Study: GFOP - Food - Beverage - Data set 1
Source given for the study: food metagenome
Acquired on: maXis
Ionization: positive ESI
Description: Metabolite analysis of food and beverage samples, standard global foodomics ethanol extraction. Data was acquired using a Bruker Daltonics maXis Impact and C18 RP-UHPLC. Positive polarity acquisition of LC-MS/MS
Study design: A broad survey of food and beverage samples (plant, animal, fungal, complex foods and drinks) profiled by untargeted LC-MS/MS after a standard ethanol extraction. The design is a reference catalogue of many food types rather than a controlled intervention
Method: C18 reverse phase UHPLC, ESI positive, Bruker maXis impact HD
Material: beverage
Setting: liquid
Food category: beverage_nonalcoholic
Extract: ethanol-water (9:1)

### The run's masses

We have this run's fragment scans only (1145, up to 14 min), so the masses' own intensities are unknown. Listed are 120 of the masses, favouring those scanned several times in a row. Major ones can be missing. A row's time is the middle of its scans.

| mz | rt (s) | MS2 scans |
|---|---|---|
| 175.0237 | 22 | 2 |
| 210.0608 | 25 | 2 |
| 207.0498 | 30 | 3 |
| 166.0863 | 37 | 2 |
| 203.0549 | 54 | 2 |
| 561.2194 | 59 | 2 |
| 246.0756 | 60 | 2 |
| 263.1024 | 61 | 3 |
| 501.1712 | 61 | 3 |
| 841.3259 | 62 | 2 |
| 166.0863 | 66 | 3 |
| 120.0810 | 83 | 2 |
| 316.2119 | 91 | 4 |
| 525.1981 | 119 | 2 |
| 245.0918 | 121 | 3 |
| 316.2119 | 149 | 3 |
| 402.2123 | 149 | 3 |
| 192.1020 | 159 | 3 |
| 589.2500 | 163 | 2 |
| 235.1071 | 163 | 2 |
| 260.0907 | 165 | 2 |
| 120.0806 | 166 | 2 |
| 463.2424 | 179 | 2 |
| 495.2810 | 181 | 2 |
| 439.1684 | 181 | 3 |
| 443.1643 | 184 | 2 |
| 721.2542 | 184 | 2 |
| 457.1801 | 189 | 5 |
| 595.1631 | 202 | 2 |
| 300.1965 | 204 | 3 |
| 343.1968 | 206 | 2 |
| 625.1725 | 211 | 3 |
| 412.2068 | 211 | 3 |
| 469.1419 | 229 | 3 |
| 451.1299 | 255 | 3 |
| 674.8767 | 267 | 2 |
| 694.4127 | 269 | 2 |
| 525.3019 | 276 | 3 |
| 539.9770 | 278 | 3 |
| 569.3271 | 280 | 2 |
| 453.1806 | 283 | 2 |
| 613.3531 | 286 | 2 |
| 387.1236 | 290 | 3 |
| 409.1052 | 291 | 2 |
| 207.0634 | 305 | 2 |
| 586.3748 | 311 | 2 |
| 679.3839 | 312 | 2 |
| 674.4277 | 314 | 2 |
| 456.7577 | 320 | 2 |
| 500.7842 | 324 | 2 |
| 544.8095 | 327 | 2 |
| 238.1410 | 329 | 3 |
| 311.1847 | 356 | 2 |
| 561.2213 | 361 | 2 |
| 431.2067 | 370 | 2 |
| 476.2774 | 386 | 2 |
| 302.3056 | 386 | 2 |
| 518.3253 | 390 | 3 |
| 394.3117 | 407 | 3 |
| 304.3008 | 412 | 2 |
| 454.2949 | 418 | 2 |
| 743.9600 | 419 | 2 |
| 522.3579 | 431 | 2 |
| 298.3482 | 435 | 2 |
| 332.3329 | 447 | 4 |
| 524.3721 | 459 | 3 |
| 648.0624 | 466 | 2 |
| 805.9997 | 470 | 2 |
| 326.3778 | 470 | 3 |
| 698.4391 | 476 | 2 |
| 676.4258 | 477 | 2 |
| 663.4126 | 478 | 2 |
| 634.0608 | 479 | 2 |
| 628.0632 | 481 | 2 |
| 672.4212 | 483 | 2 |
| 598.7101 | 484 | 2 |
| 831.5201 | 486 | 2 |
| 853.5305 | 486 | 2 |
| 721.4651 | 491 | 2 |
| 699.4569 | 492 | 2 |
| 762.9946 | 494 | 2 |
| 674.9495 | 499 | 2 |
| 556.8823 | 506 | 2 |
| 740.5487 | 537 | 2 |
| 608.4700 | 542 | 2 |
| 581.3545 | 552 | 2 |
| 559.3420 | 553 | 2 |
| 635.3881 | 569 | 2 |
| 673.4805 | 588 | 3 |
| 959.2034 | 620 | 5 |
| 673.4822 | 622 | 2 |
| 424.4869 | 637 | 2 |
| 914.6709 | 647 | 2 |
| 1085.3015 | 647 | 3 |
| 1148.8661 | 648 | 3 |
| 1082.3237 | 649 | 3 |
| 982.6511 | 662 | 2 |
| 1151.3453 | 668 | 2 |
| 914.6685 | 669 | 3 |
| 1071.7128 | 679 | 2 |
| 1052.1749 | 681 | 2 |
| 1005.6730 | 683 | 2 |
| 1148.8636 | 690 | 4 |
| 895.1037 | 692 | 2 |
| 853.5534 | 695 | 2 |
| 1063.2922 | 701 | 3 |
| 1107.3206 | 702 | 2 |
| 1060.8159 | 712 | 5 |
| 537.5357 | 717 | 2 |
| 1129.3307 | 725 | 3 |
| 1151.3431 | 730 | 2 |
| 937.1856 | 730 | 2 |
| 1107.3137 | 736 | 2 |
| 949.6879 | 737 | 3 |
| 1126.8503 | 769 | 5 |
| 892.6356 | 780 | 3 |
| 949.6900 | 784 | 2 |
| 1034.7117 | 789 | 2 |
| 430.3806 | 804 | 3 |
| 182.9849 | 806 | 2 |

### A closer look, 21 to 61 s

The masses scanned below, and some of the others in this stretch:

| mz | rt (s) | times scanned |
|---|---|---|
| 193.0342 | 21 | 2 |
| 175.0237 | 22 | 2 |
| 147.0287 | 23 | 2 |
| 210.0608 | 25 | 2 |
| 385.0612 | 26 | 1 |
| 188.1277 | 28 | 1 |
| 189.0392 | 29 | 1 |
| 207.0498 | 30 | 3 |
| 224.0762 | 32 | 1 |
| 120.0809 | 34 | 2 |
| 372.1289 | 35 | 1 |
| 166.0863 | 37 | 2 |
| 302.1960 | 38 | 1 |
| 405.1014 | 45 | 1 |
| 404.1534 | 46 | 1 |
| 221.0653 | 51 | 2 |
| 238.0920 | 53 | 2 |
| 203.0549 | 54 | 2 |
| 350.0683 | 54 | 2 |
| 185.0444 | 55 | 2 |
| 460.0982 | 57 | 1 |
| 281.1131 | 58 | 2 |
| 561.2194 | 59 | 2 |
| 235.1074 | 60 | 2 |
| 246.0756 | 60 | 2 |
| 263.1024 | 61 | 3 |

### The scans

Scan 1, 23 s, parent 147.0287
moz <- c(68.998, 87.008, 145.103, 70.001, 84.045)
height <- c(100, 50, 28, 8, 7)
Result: Likely formula C5H6O5 ([M+H]+, ion C5H7O5+).
Ranked candidates for C5H6O5 [M+H]+: Acetonedicarboxylic acid, O=C(O)CC(=O)CC(=O)O (47%); none of these (53%)
Assigned peaks: 68.998: C3HO2+ loss of C2H6O3; 87.008: C3H3O3+ loss of C2H4O2

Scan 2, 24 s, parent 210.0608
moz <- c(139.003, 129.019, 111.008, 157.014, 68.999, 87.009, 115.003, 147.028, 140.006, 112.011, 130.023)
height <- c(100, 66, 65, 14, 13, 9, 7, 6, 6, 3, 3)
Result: Likely Citric acid, O=C(O)CC(O)(CC(=O)O)C(=O)O (C6H8O7, [M+NH4]+). Class: Carboxylic acids and derivatives.
Ranked candidates for C6H8O7 [M+NH4]+: Citric acid, O=C(O)CC(O)(CC(=O)O)C(=O)O (79%); none of these (21%)
Assigned peaks: 87.009: C3H3O3+; 111.008: C5H3O3+; 115.003: C4H3O4+; 129.019: C5H5O4+; 147.028: C5H7O5+ loss of CH5NO2; 157.014: C6H5O5+ loss of 2 H2O + NH3

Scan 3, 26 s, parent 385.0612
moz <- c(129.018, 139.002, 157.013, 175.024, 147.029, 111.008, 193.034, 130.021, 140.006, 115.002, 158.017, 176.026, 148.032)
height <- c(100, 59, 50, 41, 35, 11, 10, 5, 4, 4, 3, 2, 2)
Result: Appears at about the same time as scan 2, and the two masses fit one molecule, C6H8O7, as [M+NH4]+ there and [2M+H]+ here. So this ion is probably C12H17O14+.
Assigned peaks: 111.008: C5H3O3+; 115.002: C4H3O4+; 129.018: C5H5O4+; 147.029: C5H7O5+; 157.013: C6H5O5+; 175.024: C6H7O6+; 193.034: C6H9O7+

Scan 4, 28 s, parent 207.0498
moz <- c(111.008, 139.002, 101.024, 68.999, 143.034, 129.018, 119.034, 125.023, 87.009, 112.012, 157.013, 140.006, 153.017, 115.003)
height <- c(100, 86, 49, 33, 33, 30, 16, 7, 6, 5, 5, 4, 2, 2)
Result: Likely formula C7H10O7 ([M+H]+, ion C7H11O7+). Class: Carboxylic acids and derivatives.
Ranked candidates for C7H10O7 [M+H]+: 2-hydroxy-2-(2-methoxy-2-oxoethyl)butanedioic acid, COC(=O)CC(O)(CC(=O)O)C(=O)O (37%); 3-Hydroxy-3-(methoxycarbonyl)pentanedioic acid, COC(=O)C(O)(CC(=O)O)CC(=O)O (6%); none of these (57%)
Assigned peaks: 68.999: C3HO2+; 87.009: C3H3O3+; 101.024: C4H5O3+; 111.008: C5H3O3+; 119.034: C4H7O4+ loss of C3H4O3; 125.023: C6H5O3+; 129.018: C5H5O4+ loss of C2H6O3; 143.034: C6H7O4+ loss of CH2O2 + H2O; 157.013: C6H5O5+

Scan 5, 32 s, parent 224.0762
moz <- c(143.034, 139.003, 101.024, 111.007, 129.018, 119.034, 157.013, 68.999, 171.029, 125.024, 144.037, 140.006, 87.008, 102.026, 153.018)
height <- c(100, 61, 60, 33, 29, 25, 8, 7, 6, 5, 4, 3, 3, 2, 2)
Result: Comes out with scan 4, and the two masses fit one molecule, C7H10O7, as [M+H]+ there and [M+NH4]+ here. The ion is then C7H14NO7+.
Ranked candidates for C7H10O7 [M+NH4]+: 3-Hydroxy-3-(methoxycarbonyl)pentanedioic acid, COC(=O)C(O)(CC(=O)O)CC(=O)O (27%); 2-hydroxy-2-(2-methoxy-2-oxoethyl)butanedioic acid, COC(=O)CC(O)(CC(=O)O)C(=O)O (7%); none of these (66%)
Assigned peaks: 101.024: C4H5O3+; 111.007: C5H3O3+; 119.034: C4H7O4+; 125.024: C6H5O3+; 129.018: C5H5O4+; 143.034: C6H7O4+; 157.013: C6H5O5+; 171.029: C7H7O5+ loss of 2 H2O + NH3

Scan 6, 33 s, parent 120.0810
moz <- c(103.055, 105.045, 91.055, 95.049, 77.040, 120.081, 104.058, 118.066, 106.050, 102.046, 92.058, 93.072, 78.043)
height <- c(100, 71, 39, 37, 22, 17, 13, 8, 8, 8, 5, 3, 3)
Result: The ion is C8H10N+.
Assigned peaks: 77.040: C6H5+ loss of C2H5N; 91.055: C7H7+ loss of CH3N; 103.055: C8H7+ loss of NH3; 120.081: C8H10N+ (precursor)

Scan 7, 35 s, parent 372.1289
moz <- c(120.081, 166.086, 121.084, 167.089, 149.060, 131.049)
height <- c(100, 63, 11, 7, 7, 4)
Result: Likely formula C16H21NO9 ([M+H]+, ion C16H22NO9+). Class: Carboxylic acids and derivatives.
Ranked candidates for C16H21NO9 [M+H]+: O=C(NC(Cc1ccccc1)C(=O)O)OC1OC(CO)C(O)C(O)C1O (15%); none of these (85%)
Assigned peaks: 120.081: C8H10N+; 131.049: C9H7O+; 149.060: C9H9O2+; 166.086: C9H12NO2+

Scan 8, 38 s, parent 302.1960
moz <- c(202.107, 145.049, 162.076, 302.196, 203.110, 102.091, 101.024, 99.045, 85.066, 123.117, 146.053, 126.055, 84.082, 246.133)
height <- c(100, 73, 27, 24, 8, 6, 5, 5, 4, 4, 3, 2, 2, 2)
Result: Likely CC1(C)CC(O)CC(C)(C)N1CCOC(=O)CCC(=O)O (C15H27NO5, [M+H]+).
Ranked candidates for C15H27NO5 [M+H]+: CC1(C)CC(O)CC(C)(C)N1CCOC(=O)CCC(=O)O (72%); none of these (28%)
Assigned peaks: 85.066: C5H9O+; 99.045: C5H7O2+; 101.024: C4H5O3+ (*C(=O)CCC(=O)O); 102.091: C5H12NO+; 145.049: C6H9O4+ (*CCOC(=O)CCC(=O)O); 162.076: C6H12NO4+; 202.107: C9H16NO4+; 302.196: C15H28NO5+ (precursor)

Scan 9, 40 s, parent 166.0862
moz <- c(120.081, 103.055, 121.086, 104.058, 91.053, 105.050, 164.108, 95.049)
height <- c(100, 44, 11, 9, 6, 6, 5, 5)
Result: C9H11NO2, seen as [M+H]+; assigned to Phenylalanine, NC(Cc1ccccc1)C(=O)O. Class: Carboxylic acids and derivatives.
Ranked candidates for C9H11NO2 [M+H]+: Phenylalanine, NC(Cc1ccccc1)C(=O)O (93%); none of these (7%)
Assigned peaks: 91.053: C7H7+ benzyl/tropylium; 95.049: C6H7O+ loss of C3H5NO; 103.055: C8H7+ loss of CH5NO2; 120.081: C8H10N+ phenylalanine immonium

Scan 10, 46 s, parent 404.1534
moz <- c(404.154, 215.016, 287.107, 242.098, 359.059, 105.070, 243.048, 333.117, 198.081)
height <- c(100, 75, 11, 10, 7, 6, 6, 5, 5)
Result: Likely formula C15H27NO10 ([M+Na]+, ion C15H27NNaO10+). A better scan would help confirm this.
Ranked candidates for C15H27NO10 [M+Na]+: CC(C)(COC1OC(CO)C(O)C(O)C1O)C(O)C(=O)NCCC(=O)O (14%); none of these (86%)
Assigned peaks: 105.070: C8H9+; 242.098: C9H17NNaO5+; 243.048: C8H12NaO7+; 287.107: C11H20NaO7+; 404.154: C15H27NNaO10+ (precursor)

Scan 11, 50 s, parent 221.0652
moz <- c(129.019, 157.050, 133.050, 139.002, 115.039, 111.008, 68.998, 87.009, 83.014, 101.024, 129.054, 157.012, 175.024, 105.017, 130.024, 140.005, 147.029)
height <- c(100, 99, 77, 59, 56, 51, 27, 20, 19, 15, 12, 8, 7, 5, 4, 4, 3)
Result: Likely formula C8H12O7 ([M+H]+, ion C8H13O7+). Class: Carboxylic acids and derivatives.
Ranked candidates for C8H12O7 [M+H]+: 2-(2-ethoxy-2-oxoethyl)-2-hydroxybutanedioic acid, CCOC(=O)CC(O)(CC(=O)O)C(=O)O (40%); Citronensauredimethylester, COC(=O)CC(O)(CC(=O)OC)C(=O)O (4%); 3-ethoxycarbonyl-3-hydroxypentanedioic acid, CCOC(=O)C(O)(CC(=O)O)CC(=O)O (3%); none of these (53%)
Assigned peaks: 68.998: C3HO2+; 83.014: C4H3O2+; 87.009: C3H3O3+; 101.024: C4H5O3+; 105.017: C3H5O4+; 111.008: C5H3O3+; 115.039: C5H7O3+; 129.019: C5H5O4+ loss of C3H8O3; 129.054: C6H9O3+ loss of C2H4O4; 133.050: C5H9O4+ loss of C3H4O3; 157.012: C6H5O5+; 157.050: C7H9O4+ loss of CH2O2 + H2O; 175.024: C6H7O6+ loss of C2H6O

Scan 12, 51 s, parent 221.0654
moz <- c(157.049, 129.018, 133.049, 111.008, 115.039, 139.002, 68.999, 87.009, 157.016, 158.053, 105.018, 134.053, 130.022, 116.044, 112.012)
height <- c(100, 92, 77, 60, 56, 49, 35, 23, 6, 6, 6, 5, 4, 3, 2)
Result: Likely formula C8H12O7 ([M+H]+, ion C8H13O7+). Class: Carboxylic acids and derivatives.
Ranked candidates for C8H12O7 [M+H]+: 2-(2-ethoxy-2-oxoethyl)-2-hydroxybutanedioic acid, CCOC(=O)CC(O)(CC(=O)O)C(=O)O (40%); Citronensauredimethylester, COC(=O)CC(O)(CC(=O)OC)C(=O)O (4%); 3-ethoxycarbonyl-3-hydroxypentanedioic acid, CCOC(=O)C(O)(CC(=O)O)CC(=O)O (3%); none of these (53%)
Assigned peaks: 68.999: C3HO2+; 87.009: C3H3O3+; 105.018: C3H5O4+; 111.008: C5H3O3+; 115.039: C5H7O3+; 129.018: C5H5O4+ loss of C3H8O3; 133.049: C5H9O4+ loss of C3H4O3; 157.049: C7H9O4+ loss of CH2O2 + H2O

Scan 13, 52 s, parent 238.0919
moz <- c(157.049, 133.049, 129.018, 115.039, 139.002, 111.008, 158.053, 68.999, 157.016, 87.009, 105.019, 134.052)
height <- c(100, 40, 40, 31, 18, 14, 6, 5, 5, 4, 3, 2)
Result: Elutes with scan 11, and together they fit one molecule, C8H12O7, as [M+H]+ there and [M+NH4]+ here. The ion is then C8H16NO7+.
Ranked candidates for C8H12O7 [M+NH4]+: 2-(2-ethoxy-2-oxoethyl)-2-hydroxybutanedioic acid, CCOC(=O)CC(O)(CC(=O)O)C(=O)O (24%); 3-ethoxycarbonyl-3-hydroxypentanedioic acid, CCOC(=O)C(O)(CC(=O)O)CC(=O)O (6%); none of these (70%)
Assigned peaks: 68.999: C3HO2+; 111.008: C5H3O3+; 115.039: C5H7O3+; 129.018: C5H5O4+; 133.049: C5H9O4+; 157.049: C7H9O4+

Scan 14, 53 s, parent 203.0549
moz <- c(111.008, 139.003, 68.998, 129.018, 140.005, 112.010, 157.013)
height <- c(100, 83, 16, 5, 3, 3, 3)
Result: Elutes with scan 11, and together they fit one molecule, C8H12O7, as [M+H]+ there and [M+H-H2O]+ here. That would make the ion C8H11O6+.
Assigned peaks: 68.998: C3HO2+; 111.008: C5H3O3+ loss of C3H8O3; 129.018: C5H5O4+ loss of C3H6O2

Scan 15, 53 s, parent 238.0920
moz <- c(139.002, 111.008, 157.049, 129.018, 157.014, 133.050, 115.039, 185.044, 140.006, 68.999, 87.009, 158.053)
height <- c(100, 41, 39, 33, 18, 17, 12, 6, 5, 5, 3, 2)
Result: Appears at about the same time as scan 11, and the two masses fit one molecule, C8H12O7, as [M+H]+ there and [M+NH4]+ here. So this ion is probably C8H16NO7+.
Ranked candidates for C8H12O7 [M+NH4]+: 2-(2-ethoxy-2-oxoethyl)-2-hydroxybutanedioic acid, CCOC(=O)CC(O)(CC(=O)O)C(=O)O (24%); 3-ethoxycarbonyl-3-hydroxypentanedioic acid, CCOC(=O)C(O)(CC(=O)O)CC(=O)O (6%); none of these (70%)
Assigned peaks: 68.999: C3HO2+; 111.008: C5H3O3+; 115.039: C5H7O3+; 129.018: C5H5O4+; 133.050: C5H9O4+; 157.014: C6H5O5+; 157.049: C7H9O4+; 185.044: C8H9O5+ loss of 2 H2O + NH3

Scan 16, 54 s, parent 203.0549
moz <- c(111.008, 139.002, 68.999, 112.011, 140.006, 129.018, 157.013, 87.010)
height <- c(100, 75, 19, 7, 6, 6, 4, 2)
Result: Elutes with scan 11, and together they fit one molecule, C8H12O7, as [M+H]+ there and [M+H-H2O]+ here. So this ion is probably C8H11O6+.
Assigned peaks: 68.999: C3HO2+; 111.008: C5H3O3+ loss of C3H8O3; 129.018: C5H5O4+ loss of C3H6O2; 157.013: C6H5O5+ loss of C2H6O

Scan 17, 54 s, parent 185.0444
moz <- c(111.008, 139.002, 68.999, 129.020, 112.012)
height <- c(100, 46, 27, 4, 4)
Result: Appears at about the same time as scan 11, and together they fit one molecule, C8H12O7, as [M+H]+ there and [M+H-2H2O]+ here. The ion is then C8H9O5+.
Assigned peaks: 111.008: C5H3O3+ loss of C3H6O2

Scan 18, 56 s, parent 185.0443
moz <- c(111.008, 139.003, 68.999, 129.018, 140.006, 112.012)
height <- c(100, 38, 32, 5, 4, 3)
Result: Elutes with scan 11, and the two masses fit one molecule, C8H12O7, as [M+H]+ there and [M+H-2H2O]+ here. That would make the ion C8H9O5+.
Assigned peaks: 68.999: C3HO2+; 111.008: C5H3O3+ loss of C3H6O2; 129.018: C5H5O4+ loss of C3H4O

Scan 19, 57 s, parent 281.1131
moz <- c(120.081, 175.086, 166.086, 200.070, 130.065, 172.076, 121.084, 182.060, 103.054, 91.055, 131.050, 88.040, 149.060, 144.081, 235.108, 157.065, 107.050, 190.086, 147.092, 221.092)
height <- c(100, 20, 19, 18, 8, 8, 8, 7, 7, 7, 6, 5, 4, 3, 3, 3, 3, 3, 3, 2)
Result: Asp-Phe, NC(CC(=O)O)C(=O)NC(Cc1ccccc1)C(=O)O or a close isomer (C13H16N2O5, [M+H]+). Class: Carboxylic acids and derivatives.
Assigned peaks: 88.040: C3H6NO2+; 91.055: C7H7+; 103.054: C8H7+; 120.081: C8H10N+; 130.065: C9H8N+; 131.050: C9H7O+; 166.086: C9H12NO2+; 172.076: C11H10NO+; 175.086: C10H11N2O+; 182.060: C12H8NO+; 200.070: C12H10NO2+

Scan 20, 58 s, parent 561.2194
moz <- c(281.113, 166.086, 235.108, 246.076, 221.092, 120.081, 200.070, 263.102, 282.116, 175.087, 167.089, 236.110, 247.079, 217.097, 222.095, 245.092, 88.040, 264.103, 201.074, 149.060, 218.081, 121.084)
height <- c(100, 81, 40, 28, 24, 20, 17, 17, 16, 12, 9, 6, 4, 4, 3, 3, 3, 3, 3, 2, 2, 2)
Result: Comes out with scan 19, and the two masses fit one molecule, C13H16N2O5, as [M+H]+ there and [2M+H]+ here. That would make the ion C26H33N4O10+.
Assigned peaks: 120.081: C8H10N+; 166.086: C9H12NO2+; 175.087: C10H11N2O+; 200.070: C12H10NO2+; 217.097: C12H13N2O2+; 221.092: C11H13N2O3+; 235.108: C12H15N2O3+; 246.076: C13H12NO4+; 263.102: C13H15N2O4+; 281.113: C13H17N2O5+

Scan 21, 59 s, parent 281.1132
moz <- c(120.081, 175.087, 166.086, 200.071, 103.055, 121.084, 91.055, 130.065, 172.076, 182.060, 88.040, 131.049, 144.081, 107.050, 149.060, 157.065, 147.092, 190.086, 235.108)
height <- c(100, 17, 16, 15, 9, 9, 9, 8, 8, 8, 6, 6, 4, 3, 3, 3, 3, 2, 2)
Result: Asp-Phe, NC(CC(=O)O)C(=O)NC(Cc1ccccc1)C(=O)O or a close isomer (C13H16N2O5, [M+H]+). Class: Carboxylic acids and derivatives.
Assigned peaks: 88.040: C3H6NO2+; 91.055: C7H7+; 103.055: C8H7+; 120.081: C8H10N+; 130.065: C9H8N+; 131.049: C9H7O+; 166.086: C9H12NO2+; 172.076: C11H10NO+; 175.087: C10H11N2O+; 182.060: C12H8NO+; 200.071: C12H10NO2+

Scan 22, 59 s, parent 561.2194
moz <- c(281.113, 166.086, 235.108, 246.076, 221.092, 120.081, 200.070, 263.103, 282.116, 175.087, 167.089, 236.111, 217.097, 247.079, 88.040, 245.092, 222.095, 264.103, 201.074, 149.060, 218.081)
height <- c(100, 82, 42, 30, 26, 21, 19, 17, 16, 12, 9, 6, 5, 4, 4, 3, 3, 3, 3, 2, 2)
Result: Elutes with scan 19, and together they fit one molecule, C13H16N2O5, as [M+H]+ there and [2M+H]+ here. The ion is then C26H33N4O10+.
Assigned peaks: 120.081: C8H10N+; 166.086: C9H12NO2+; 175.087: C10H11N2O+; 200.070: C12H10NO2+; 217.097: C12H13N2O2+; 221.092: C11H13N2O3+; 235.108: C12H15N2O3+; 246.076: C13H12NO4+; 263.103: C13H15N2O4+; 281.113: C13H17N2O5+

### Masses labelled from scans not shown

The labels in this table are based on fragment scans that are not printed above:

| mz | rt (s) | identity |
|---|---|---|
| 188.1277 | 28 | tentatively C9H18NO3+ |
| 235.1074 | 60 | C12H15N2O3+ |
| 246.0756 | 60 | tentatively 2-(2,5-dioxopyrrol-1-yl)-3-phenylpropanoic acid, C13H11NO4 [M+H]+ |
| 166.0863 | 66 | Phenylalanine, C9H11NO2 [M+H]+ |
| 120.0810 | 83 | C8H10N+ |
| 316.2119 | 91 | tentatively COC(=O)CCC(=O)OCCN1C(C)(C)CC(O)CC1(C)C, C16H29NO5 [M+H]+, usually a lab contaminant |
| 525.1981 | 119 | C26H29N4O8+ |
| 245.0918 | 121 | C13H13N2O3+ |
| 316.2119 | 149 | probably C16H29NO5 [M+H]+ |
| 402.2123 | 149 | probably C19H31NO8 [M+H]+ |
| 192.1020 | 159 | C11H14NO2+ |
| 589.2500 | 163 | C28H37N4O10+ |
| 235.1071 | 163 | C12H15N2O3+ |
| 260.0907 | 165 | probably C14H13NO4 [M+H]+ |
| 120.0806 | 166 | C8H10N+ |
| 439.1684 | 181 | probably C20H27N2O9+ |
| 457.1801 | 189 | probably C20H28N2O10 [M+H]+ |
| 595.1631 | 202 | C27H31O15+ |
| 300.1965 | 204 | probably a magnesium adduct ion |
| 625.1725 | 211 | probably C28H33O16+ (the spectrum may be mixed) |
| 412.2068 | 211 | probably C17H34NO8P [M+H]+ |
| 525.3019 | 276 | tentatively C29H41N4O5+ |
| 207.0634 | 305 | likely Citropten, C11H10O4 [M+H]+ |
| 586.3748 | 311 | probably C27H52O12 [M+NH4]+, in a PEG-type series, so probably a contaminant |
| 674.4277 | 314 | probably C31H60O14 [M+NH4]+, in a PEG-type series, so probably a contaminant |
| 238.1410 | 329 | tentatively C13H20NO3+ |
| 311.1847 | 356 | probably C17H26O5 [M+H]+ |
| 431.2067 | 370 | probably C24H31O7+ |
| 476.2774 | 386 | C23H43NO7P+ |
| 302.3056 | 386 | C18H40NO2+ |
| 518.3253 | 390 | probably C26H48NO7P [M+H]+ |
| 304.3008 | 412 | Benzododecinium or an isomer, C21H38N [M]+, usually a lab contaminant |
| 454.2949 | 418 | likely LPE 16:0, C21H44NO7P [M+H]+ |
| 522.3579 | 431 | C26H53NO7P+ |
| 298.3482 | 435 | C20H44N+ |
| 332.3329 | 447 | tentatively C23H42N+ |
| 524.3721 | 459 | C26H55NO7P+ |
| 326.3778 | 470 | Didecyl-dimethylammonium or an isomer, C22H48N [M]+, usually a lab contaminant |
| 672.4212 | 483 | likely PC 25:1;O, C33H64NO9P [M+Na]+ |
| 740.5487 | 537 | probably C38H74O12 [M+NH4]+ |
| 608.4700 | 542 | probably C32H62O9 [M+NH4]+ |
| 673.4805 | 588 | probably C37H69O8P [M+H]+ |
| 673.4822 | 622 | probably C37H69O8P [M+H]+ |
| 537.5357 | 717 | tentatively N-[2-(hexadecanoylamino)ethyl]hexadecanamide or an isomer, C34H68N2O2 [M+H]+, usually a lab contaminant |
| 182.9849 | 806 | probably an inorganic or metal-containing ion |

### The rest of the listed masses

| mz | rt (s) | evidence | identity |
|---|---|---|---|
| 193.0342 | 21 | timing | probably [M+H]+ of the molecule that gives 210.0608 (likely Citric acid) |
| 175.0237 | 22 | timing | probably [M+H-H2O]+ of the molecule that gives 210.0608 (likely Citric acid) |
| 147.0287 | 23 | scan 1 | probably C5H6O5 [M+H]+ |
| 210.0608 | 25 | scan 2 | likely Citric acid, C6H8O7 [M+NH4]+ |
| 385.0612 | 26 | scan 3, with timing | probably [2M+H]+ of the molecule that gives 210.0608 (likely Citric acid) |
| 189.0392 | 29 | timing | probably [M+H-H2O]+ of the molecule that gives 207.0498 (C7H10O7) |
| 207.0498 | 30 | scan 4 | probably C7H10O7 [M+H]+ |
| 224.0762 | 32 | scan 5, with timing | probably [M+NH4]+ of the molecule that gives 207.0498 (C7H10O7) |
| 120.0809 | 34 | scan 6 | C8H10N+ |
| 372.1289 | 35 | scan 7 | probably C16H21NO9 [M+H]+ |
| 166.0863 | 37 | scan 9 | Phenylalanine, C9H11NO2 [M+H]+ |
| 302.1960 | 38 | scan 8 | likely CC1(C)CC(O)CC(C)(C)N1CCOC(=O)CCC(=O)O, C15H27NO5 [M+H]+, usually a lab contaminant |
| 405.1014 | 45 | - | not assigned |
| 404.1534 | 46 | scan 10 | probably C15H27NO10 [M+Na]+ |
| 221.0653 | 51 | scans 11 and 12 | probably C8H12O7 [M+H]+ |
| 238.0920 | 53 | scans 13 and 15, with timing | probably [M+NH4]+ of the molecule that gives 221.0653 (C8H12O7) |
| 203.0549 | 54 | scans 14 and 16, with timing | probably [M+H-H2O]+ of the molecule that gives 221.0653 (C8H12O7) |
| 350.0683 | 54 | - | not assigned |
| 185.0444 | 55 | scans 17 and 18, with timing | probably [M+H-2H2O]+ of the molecule that gives 221.0653 (C8H12O7) |
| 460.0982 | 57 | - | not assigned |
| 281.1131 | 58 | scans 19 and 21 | Asp-Phe or an isomer, C13H16N2O5 [M+H]+ |
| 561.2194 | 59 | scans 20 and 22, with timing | probably [2M+H]+ of the molecule that gives 281.1131 (Asp-Phe or an isomer) |
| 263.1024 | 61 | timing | probably [M+NH4]+ of the molecule that gives 246.0756 (C13H11NO4) |
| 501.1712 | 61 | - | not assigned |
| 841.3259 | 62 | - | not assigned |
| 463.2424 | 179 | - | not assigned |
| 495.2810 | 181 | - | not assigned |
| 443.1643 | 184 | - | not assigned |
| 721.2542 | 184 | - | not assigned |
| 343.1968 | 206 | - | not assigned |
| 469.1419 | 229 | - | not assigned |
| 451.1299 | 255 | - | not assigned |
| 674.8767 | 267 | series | probably an ethoxylated polymer, in a series 44.026 Da apart in neutral mass |
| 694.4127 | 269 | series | probably an ethoxylated polymer, in a series 44.026 Da apart in neutral mass |
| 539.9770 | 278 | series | probably an ethoxylated polymer, in a series 44.026 Da apart in neutral mass |
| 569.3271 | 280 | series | probably an ethoxylated polymer, in a series 44.026 Da apart in neutral mass |
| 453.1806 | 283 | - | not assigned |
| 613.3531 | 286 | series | probably an ethoxylated polymer, in a series 44.026 Da apart in neutral mass |
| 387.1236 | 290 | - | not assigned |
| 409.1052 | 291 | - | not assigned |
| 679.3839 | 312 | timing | probably [M+Na]+ of the molecule that gives 674.4277 (C31H60O14), in a PEG-type series, so probably a contaminant |
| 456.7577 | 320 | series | probably an ethoxylated polymer, in a series 44.026 Da apart in neutral mass |
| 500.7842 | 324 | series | probably an ethoxylated polymer, in a series 44.026 Da apart in neutral mass |
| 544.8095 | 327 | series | probably an ethoxylated polymer, in a series 44.026 Da apart in neutral mass |
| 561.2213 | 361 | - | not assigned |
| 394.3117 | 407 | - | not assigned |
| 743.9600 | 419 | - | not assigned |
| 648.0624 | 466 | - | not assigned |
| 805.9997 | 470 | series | probably an ethoxylated polymer, in a series 44.026 Da apart in neutral mass |
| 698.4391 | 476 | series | probably an ethoxylated polymer, in a series 44.026 Da apart in neutral mass |
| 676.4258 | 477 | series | probably an ethoxylated polymer, in a series 44.026 Da apart in neutral mass |
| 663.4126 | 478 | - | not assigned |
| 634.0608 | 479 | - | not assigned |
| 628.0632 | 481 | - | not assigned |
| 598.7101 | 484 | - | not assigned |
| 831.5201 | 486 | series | probably an ethoxylated polymer, in a series 44.026 Da apart in neutral mass |
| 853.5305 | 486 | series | probably an ethoxylated polymer, in a series 44.026 Da apart in neutral mass |
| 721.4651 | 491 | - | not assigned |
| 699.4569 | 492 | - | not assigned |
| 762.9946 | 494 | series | probably an ethoxylated polymer, in a series 44.026 Da apart in neutral mass |
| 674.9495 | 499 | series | probably an ethoxylated polymer, in a series 44.026 Da apart in neutral mass |
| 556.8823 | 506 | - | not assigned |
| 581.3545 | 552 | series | probably an ethoxylated polymer, in a series 44.026 Da apart in neutral mass |
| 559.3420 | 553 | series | probably an ethoxylated polymer, in a series 44.026 Da apart in neutral mass |
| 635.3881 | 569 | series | probably an ethoxylated polymer, in a series 44.026 Da apart in neutral mass |
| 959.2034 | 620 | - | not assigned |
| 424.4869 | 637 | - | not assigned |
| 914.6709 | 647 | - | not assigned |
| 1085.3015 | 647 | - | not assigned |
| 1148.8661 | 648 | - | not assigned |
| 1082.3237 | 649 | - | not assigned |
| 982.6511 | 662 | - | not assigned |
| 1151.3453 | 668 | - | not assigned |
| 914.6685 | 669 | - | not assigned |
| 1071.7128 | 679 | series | probably an ethoxylated polymer, in a series 44.026 Da apart in neutral mass |
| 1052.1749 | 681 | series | probably an ethoxylated polymer, in a series 44.026 Da apart in neutral mass |
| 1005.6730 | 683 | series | probably an ethoxylated polymer, in a series 44.026 Da apart in neutral mass |
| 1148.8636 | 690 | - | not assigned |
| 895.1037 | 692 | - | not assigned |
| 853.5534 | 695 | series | probably an ethoxylated polymer, in a series 44.026 Da apart in neutral mass |
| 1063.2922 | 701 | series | probably an ethoxylated polymer, in a series 44.026 Da apart in neutral mass |
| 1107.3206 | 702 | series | probably an ethoxylated polymer, in a series 44.026 Da apart in neutral mass |
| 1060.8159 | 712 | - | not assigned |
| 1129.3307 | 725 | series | probably an ethoxylated polymer, in a series 44.026 Da apart in neutral mass |
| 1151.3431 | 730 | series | probably an ethoxylated polymer, in a series 44.026 Da apart in neutral mass |
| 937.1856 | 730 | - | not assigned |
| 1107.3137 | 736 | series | probably an ethoxylated polymer, in a series 44.026 Da apart in neutral mass |
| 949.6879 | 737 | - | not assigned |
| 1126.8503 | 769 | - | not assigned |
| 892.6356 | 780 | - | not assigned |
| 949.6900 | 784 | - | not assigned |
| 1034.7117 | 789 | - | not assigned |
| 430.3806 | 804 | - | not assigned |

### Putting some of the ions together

- At 25 s, 4 masses probably come from one molecule, likely Citric acid (C6H8O7): 210.0608 [M+NH4]+, 193.0342 [M+H]+, 175.0237 [M+H-H2O]+ and 385.0612 [2M+H]+.
- At 30 s, 3 masses probably come from one molecule, C7H10O7: 207.0498 [M+H]+, 224.0762 [M+NH4]+ and 189.0392 [M+H-H2O]+.
- At 51 s, 4 masses probably come from one molecule, C8H12O7: 221.0653 [M+H]+, 238.0920 [M+NH4]+, 203.0549 [M+H-H2O]+ and 185.0444 [M+H-2H2O]+.
- At 58 s, 2 masses probably come from one molecule, Asp-Phe or an isomer (C13H16N2O5): 281.1131 [M+H]+ and 561.2194 [2M+H]+.
- At 60 s, 2 masses probably come from one molecule, tentatively 2-(2,5-dioxopyrrol-1-yl)-3-phenylpropanoic acid (C13H11NO4): 246.0756 [M+H]+ and 263.1024 [M+NH4]+.
- At 314 s, 2 masses probably come from one molecule, C31H60O14, in a PEG-type series, so probably a contaminant: 674.4277 [M+NH4]+ and 679.3839 [M+Na]+.